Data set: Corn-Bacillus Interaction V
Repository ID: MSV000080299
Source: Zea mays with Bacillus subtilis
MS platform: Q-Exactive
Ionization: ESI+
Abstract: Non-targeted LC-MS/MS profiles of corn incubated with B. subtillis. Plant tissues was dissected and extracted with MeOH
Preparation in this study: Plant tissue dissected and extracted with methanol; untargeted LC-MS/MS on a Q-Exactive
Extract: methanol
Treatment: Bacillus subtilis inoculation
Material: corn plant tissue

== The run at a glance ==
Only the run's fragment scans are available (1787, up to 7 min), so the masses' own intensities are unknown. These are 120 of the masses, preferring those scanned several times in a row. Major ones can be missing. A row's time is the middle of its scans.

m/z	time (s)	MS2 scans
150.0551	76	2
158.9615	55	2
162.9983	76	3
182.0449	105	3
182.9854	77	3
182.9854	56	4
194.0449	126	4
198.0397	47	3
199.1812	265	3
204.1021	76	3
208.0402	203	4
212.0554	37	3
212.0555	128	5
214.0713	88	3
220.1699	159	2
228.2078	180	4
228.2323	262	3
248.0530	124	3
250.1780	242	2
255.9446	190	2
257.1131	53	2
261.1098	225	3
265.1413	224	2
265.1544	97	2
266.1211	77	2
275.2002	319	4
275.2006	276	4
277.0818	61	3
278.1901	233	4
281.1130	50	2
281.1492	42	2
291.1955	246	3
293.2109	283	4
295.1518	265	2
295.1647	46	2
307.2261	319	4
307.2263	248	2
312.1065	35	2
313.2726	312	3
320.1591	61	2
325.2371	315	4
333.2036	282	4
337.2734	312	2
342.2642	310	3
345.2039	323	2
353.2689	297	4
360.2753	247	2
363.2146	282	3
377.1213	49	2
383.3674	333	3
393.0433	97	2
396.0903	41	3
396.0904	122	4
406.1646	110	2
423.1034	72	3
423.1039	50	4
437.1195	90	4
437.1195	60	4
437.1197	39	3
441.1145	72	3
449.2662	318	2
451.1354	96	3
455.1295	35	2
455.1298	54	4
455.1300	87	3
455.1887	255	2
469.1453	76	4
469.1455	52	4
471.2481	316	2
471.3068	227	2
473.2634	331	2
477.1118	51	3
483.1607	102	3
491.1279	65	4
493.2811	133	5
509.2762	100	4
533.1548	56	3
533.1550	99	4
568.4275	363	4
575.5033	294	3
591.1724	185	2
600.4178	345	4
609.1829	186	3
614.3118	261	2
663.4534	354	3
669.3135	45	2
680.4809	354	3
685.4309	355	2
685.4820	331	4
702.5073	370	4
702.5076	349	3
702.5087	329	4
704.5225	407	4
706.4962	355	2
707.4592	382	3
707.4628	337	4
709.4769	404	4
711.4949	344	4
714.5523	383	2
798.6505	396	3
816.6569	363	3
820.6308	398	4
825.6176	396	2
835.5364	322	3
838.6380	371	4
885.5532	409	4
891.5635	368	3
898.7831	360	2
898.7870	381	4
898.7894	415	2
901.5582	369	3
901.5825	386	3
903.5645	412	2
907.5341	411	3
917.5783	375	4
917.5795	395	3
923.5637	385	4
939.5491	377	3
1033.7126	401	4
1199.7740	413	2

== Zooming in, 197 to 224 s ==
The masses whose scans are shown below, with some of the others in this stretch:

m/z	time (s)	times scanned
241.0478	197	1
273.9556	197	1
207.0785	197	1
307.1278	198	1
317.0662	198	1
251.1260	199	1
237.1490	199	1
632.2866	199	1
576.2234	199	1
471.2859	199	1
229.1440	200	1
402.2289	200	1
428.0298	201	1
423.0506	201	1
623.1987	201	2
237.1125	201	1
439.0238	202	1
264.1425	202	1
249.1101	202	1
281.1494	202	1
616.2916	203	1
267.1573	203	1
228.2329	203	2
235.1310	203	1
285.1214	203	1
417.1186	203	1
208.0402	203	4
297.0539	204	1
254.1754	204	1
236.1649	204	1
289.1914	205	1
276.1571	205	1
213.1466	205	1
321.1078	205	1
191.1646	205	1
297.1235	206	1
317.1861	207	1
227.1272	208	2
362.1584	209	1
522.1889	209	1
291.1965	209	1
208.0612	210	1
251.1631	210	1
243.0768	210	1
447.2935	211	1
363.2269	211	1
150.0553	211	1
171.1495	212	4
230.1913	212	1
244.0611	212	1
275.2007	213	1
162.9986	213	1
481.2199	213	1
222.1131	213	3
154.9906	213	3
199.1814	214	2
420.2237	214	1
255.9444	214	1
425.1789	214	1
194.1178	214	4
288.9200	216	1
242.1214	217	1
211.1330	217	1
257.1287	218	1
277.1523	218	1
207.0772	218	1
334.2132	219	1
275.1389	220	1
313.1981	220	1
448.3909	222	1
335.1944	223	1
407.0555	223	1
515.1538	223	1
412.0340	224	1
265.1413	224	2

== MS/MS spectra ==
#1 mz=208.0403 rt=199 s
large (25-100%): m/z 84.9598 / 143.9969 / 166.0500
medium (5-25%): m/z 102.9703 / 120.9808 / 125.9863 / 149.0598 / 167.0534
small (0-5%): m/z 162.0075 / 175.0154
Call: Likely calcium adduct ion: CaC7H10N3O2+. A better scan would help confirm this.

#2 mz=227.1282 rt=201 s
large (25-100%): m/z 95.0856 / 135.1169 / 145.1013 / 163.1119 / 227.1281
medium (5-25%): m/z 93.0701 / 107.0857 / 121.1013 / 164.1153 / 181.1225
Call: Ion C12H19O4+, likely [M+H]+ of C12H18O4; structure open.
Peak formulas, by exact mass: 93.0701 C7H9+ | 95.0856 C7H11+ | 107.0857 C8H11+ | 121.1013 C9H13+ | 135.1169 C10H15+ (C2H4O4 lost) | 145.1013 C11H13+ | 163.1119 C11H15O+ (CH2O2 + H2O lost) | 181.1225 C11H17O2+ (CH2O2 lost) | 227.1281 C12H19O4+ precursor

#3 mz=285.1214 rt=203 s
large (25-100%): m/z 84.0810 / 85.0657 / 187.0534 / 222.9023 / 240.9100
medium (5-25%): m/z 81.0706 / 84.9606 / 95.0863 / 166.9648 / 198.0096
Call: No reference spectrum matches. Formula: undetermined. Fragments with one fitting formula: 95.0863 C7H11+, 85.0657 C5H9O+, 84.0810 C5H10N+, 81.0706 C6H9+. Possible markers: 84.0810 (lysine or pipecolate immonium).

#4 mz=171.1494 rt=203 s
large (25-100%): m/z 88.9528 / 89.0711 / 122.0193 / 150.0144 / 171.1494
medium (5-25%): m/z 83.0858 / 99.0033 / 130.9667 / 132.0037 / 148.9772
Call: Tentative composition C9H19N2O+. The call may need more than this one scan. Much of the strong signal is not assigned to this ion.

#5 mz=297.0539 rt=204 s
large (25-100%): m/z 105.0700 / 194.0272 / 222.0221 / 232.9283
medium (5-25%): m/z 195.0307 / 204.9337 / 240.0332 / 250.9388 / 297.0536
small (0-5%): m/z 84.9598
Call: Tentative composition C12H13N2O5S+.
Peak formulas, by exact mass: 105.0700 C8H9+ | 194.0272 C9H8NO2S+ | 222.0221 C10H8NO3S+ (C2H5NO2 lost) | 240.0332 C10H10NO4S+ (C2H3NO lost) | 297.0536 C12H13N2O5S+ precursor

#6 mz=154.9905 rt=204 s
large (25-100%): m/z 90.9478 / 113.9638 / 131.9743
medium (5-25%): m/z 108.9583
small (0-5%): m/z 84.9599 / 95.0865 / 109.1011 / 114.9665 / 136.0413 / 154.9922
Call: Reads as inorganic or metal-containing ion.

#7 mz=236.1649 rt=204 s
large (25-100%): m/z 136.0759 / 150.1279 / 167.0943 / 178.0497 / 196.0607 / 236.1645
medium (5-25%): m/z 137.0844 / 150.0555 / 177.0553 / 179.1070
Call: Ion C14H22NO2+, likely [M+H]+ of C14H21NO2; structure open. A better scan would help confirm this.
Peak formulas, by exact mass: 136.0759 C8H10NO+ | 137.0844 C8H11NO+• | 150.0555 C8H8NO2+ (C6H14 lost) | 150.1279 C10H16N+ (C4H6O2 lost) | 167.0943 C9H13NO2+• | 179.1070 C11H15O2+ (C3H7N lost) | 236.1645 C14H22NO2+ precursor

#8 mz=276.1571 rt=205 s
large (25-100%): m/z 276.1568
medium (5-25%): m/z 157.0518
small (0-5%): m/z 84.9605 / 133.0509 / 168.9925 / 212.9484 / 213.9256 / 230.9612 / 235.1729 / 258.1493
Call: Composition C14H23NNaO3+; not identified further. This ion alone may not settle the call.

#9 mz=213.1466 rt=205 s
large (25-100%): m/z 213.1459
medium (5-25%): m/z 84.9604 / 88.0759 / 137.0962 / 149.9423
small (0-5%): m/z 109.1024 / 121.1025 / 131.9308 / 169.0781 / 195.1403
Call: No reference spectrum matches. Formula: undetermined. Fragments with one fitting formula: 137.0962 C9H13O+.

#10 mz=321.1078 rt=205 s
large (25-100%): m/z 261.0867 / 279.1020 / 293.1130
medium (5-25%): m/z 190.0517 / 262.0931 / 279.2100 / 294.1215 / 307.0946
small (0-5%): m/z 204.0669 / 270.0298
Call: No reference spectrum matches. Formula candidates: C11H23NaO7P+, score 0.20. Neutral losses: CO to 293.1130, C2H4O2 to 261.0867.

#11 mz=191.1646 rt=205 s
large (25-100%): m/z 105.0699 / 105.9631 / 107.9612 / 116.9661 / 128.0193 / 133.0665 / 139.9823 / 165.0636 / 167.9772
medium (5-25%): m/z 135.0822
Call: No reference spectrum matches. Formula: undetermined.

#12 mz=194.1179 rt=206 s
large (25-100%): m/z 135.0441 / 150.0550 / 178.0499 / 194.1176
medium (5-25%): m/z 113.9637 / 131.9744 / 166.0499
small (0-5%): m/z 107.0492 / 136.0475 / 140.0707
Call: Ion C11H16NO2+, likely [M+H]+ of C11H15NO2; structure open.
Peak formulas, by exact mass: 107.0492 C7H7O+ (C4H9NO lost) | 135.0441 C8H7O2+ (C3H9N lost) | 140.0707 C7H10NO2+ (C4H6 lost) | 150.0550 C8H8NO2+ (C3H8 lost) | 194.1176 C11H16NO2+ precursor

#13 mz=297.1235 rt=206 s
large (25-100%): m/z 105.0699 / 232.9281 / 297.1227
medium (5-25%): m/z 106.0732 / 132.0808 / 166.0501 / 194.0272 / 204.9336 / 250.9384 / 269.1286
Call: Tentative composition C17H17N2O3+.
Peak formulas, by exact mass: 105.0699 C8H9+ | 132.0808 C9H10N+ | 166.0501 C8H8NO3+ | 269.1286 C16H17N2O2+ (CO lost) | 297.1227 C17H17N2O3+ precursor
Chance of each structure: CCc1cc(=O)oc2nc(CCc3ccccc3)[nH]c(=O)c12 as [M+H]+ (0.05) | COc1cc2c(cc1O)N=CC1CC3C=CC=CC3N1C2=O as [M+H]+ (0.04) | O=C(O)C1=CC(=CC=NCCc2ccccc2)CC(C(=O)O)N1 as [M+H-H2O]+ (0.04) | something else (0.87)

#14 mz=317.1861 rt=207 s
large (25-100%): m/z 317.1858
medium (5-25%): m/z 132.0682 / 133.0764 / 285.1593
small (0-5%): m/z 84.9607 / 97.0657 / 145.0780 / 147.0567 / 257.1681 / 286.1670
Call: Ion C18H25N2O3+, likely [M+H]+ of C18H24N2O3; structure open.
Peak formulas, by exact mass: 97.0657 C6H9O+ | 132.0682 C8H8N2+• | 133.0764 C8H9N2+ | 285.1593 C17H21N2O2+ (CH4O lost) | 286.1670 C17H22N2O2+• | 317.1858 C18H25N2O3+ precursor
Chance of each structure for C18H24N2O3 [M+H]+: Amquinate, CCCc1cc2c(O)c(C(=O)OC)cnc2cc1N(CC)CC (0.46) | something else (0.54)

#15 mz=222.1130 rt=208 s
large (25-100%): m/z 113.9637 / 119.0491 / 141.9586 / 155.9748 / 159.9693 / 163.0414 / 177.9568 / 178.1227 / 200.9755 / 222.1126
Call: Composition C12H16NO3+; not identified further. A better scan would help confirm this. Much of the strong signal is not assigned to this ion.

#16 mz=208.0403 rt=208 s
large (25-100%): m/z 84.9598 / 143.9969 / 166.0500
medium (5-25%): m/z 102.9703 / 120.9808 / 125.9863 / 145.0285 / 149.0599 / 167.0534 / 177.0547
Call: Likely calcium adduct ion: CaC7H10N3O2+.

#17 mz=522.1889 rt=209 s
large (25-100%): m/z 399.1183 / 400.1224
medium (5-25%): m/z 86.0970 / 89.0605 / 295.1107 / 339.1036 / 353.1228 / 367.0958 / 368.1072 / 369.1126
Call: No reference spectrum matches. Formula: undetermined. Fragments with one fitting formula: 89.0605 C4H9O2+, 86.0970 C5H12N+.

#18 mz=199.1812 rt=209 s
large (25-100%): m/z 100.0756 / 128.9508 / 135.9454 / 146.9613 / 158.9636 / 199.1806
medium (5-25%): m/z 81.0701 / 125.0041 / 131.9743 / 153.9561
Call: Tentative composition C11H23N2O+. The call may need more than this one scan. Much of the strong signal is not assigned to this ion.

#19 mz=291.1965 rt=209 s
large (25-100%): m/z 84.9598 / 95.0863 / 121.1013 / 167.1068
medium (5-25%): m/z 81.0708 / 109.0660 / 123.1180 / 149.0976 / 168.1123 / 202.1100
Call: Composition C18H27O3+; not identified further.
Peak formulas, by exact mass: 81.0708 C6H9+ | 95.0863 C7H11+ | 121.1013 C9H13+ | 167.1068 C10H15O2+

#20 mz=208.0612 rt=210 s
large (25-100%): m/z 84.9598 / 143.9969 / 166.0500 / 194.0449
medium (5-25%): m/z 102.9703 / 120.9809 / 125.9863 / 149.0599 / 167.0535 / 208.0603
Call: Likely calcium adduct ion: CaC4H14N3O4+.

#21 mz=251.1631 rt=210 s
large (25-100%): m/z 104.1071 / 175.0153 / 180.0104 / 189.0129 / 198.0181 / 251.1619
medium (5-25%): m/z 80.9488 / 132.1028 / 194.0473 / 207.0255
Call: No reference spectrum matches. Formula: undetermined. Fragments with one fitting formula: 104.1071 C5H14NO+. Possible markers: 104.1071 (choline).

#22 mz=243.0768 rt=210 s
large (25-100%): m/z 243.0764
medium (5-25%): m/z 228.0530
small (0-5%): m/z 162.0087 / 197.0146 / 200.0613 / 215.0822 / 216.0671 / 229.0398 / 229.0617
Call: Tentative composition C13H11N2O3+.
Peak formulas, by exact mass: 215.0822 C12H11N2O2+ (CO lost) | 228.0530 C12H8N2O3+• | 229.0617 C12H9N2O3+ (CH2 lost) | 243.0764 C13H11N2O3+ precursor

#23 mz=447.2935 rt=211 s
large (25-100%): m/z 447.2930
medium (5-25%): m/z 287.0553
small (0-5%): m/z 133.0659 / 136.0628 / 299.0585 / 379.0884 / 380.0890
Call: Composition C21H44NaO8+; not identified further. This ion alone may not settle the call.

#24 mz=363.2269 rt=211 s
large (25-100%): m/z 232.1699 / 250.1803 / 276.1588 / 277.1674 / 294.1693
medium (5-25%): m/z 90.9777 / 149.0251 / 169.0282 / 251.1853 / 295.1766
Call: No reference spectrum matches. Formula candidates: C20H31N2O4+, score 0.37.

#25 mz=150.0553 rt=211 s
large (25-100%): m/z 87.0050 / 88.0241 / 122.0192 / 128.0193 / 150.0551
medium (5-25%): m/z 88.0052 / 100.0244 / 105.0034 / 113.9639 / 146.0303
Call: Tentative composition C8H8NO2+. Possibly formed in the source. Much of the strong signal is not assigned to this ion.

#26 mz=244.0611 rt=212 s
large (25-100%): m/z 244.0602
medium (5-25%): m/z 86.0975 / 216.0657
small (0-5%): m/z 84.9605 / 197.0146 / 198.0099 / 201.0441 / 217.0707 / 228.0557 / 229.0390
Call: Ion C13H10NO4+, likely [M+H]+ of C13H9NO4; structure open.
Peak formulas, by exact mass: 216.0657 C12H10NO3+ (CO lost) | 244.0602 C13H10NO4+ precursor

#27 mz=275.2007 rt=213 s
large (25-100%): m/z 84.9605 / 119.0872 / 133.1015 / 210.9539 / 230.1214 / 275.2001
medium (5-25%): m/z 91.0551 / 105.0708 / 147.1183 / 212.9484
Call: Composition C18H27O2+; not identified further.

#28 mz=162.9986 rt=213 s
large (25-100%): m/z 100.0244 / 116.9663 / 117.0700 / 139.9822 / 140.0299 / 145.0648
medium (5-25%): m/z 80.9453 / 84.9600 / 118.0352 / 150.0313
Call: Reads as inorganic or metal-containing ion. A better scan would help confirm this.

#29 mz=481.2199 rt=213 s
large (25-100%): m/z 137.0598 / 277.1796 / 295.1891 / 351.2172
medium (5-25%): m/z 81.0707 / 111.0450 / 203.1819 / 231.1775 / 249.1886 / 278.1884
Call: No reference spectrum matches. Formula: undetermined. Fragments with one fitting formula: 111.0450 C6H7O2+, 81.0707 C6H9+.

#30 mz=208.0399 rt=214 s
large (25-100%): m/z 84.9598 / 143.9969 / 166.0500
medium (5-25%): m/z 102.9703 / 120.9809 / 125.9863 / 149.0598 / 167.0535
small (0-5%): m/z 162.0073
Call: Likely calcium adduct ion: CaC7H10N3O2+. A better scan would help confirm this.

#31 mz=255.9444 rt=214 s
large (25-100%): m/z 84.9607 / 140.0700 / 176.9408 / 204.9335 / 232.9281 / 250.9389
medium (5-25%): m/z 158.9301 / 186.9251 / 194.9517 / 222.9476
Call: Reads as inorganic or metal-containing ion.

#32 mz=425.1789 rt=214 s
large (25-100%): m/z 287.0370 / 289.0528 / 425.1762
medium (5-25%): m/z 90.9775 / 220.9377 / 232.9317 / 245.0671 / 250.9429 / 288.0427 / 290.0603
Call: Ion C19H30NaO9+, likely [M+Na]+ of C19H30O9; structure open. A better scan would help confirm this.
Peak formulas, by exact mass: 287.0370 C9H12NaO9+ | 289.0528 C9H14NaO9+ | 425.1762 C19H30NaO9+ precursor
Chance of each structure for C19H30O9 [M+Na]+: C=CC(C)(CCC=C(C)C)OC1OC(COC(=O)CC(=O)O)C(O)C(O)C1O (0.44) | CC(C)=CCCC(C)=CCOC1OC(COC(=O)CC(=O)O)C(O)C(O)C1O (0.16) | something else (0.40)

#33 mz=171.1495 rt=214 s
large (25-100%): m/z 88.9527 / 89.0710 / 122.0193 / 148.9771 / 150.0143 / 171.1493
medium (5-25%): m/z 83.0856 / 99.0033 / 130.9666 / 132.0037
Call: Tentative composition C9H19N2O+. The call may need more than this one scan. Much of the strong signal is not assigned to this ion.

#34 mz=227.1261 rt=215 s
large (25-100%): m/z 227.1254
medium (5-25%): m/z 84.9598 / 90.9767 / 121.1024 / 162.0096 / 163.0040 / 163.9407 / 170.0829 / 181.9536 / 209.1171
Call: Tentative composition C10H20NaO4+. The call may need more than this one scan.

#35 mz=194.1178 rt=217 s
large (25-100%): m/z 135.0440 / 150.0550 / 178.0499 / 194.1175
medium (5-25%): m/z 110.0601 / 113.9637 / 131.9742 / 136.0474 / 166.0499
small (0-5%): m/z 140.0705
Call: Ion C11H16NO2+, likely [M+H]+ of C11H15NO2; structure open.
Peak formulas, by exact mass: 110.0601 C6H8NO+ (C5H8O lost) | 135.0440 C8H7O2+ (C3H9N lost) | 140.0705 C7H10NO2+ (C4H6 lost) | 150.0550 C8H8NO2+ (C3H8 lost) | 194.1175 C11H16NO2+ precursor

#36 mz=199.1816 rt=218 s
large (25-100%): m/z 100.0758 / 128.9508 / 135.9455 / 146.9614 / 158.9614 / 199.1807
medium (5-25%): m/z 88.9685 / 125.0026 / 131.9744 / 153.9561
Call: Tentative composition C11H23N2O+. The call may need more than this one scan. Much of the strong signal is not assigned to this ion.

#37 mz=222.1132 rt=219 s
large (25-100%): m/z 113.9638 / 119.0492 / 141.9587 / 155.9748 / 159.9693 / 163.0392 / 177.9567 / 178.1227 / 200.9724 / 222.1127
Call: Tentative composition C12H16NO3+. A better scan would help confirm this. Much of the strong signal is not assigned to this ion.

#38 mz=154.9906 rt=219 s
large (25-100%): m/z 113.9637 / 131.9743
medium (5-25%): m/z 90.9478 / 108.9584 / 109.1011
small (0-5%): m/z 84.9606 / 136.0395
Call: Likely iron adduct ion: FeC4H7N2O+.

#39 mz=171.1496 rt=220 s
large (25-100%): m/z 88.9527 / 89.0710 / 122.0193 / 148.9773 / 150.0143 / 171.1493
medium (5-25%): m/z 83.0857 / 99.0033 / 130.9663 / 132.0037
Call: Tentative composition C9H19N2O+. The call may need more than this one scan. Much of the strong signal is not assigned to this ion.

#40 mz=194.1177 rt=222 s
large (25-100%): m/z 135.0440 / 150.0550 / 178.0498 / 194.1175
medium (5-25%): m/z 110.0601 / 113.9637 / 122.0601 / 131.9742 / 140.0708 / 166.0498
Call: Ion C11H16NO2+, likely [M+H]+ of C11H15NO2; structure open.

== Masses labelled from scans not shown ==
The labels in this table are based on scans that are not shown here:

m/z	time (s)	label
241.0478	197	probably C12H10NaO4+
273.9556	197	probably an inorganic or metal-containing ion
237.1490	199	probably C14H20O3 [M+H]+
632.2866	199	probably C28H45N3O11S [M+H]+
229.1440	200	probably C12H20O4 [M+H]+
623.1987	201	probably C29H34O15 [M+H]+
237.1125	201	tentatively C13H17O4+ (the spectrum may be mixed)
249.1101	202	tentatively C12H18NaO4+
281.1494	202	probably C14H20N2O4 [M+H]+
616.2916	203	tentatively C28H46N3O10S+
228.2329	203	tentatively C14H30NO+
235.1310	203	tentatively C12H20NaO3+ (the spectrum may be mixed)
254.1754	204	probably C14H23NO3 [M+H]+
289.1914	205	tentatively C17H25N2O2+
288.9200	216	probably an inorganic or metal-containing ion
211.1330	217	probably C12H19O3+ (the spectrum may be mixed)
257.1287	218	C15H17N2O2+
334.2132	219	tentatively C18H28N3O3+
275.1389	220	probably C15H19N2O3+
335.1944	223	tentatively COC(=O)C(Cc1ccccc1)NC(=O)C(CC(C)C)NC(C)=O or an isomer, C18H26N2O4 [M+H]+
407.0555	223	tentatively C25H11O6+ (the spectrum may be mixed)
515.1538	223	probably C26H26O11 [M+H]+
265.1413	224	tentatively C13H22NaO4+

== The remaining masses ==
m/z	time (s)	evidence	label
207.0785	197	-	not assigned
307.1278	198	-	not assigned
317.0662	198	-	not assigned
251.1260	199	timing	probably [M+Na]+ of the molecule that gives 229.1440 (C12H20O4)
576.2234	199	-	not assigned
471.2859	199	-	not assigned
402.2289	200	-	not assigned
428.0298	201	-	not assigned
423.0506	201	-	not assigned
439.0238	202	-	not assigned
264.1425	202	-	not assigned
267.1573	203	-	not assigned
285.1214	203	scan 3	not assigned
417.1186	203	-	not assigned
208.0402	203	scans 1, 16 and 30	probably a calcium adduct ion
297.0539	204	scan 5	tentatively C12H13N2O5S+
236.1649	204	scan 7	probably C14H21NO2 [M+H]+
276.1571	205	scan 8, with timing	probably [M+Na]+ of the molecule that gives 254.1754 (C14H23NO3)
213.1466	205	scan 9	not assigned
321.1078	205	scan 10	not assigned
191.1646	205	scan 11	not assigned
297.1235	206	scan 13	tentatively C17H17N2O3+
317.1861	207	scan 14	probably C18H24N2O3 [M+H]+
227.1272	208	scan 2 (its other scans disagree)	probably C12H18O4 [M+H]+
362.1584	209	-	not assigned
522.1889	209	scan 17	not assigned
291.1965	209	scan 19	C18H27O3+
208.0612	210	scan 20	probably a calcium adduct ion
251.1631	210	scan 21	not assigned
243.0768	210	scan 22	tentatively C13H11N2O3+
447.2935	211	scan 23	probably C21H44NaO8+
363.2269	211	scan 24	not assigned
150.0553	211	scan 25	tentatively C8H8NO2+ (the spectrum may be mixed)
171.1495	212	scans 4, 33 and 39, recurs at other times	tentatively C9H19N2O+ (the spectrum may be mixed) (perhaps background, or a peak's tail)
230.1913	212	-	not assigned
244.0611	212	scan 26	probably C13H9NO4 [M+H]+
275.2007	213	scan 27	probably C18H27O2+
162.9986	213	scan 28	probably an inorganic or metal-containing ion
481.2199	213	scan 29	not assigned
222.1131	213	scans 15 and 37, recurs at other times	probably C12H16NO3+ (the spectrum may be mixed) (perhaps background, or a peak's tail)
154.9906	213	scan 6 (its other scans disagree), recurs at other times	probably an inorganic or metal-containing ion (perhaps background, or a peak's tail)
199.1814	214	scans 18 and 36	tentatively C11H23N2O+ (the spectrum may be mixed)
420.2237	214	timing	probably [M+NH4]+ of the molecule that gives 425.1789 (C19H30O9)
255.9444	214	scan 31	probably an inorganic or metal-containing ion
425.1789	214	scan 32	probably C19H30O9 [M+Na]+
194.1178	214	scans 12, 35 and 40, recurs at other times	probably C11H15NO2 [M+H]+ (perhaps background, or a peak's tail)
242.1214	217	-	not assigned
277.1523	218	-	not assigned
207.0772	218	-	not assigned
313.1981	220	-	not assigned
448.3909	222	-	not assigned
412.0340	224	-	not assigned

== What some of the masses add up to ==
- At 200 s, 2 masses probably come from one molecule, C12H20O4: 229.1440 [M+H]+ and 251.1260 [M+Na]+.
- At 204 s, 2 masses probably come from one molecule, C14H23NO3: 254.1754 [M+H]+ and 276.1571 [M+Na]+.
- At 214 s, 2 masses probably come from one molecule, C19H30O9: 425.1789 [M+Na]+ and 420.2237 [M+NH4]+.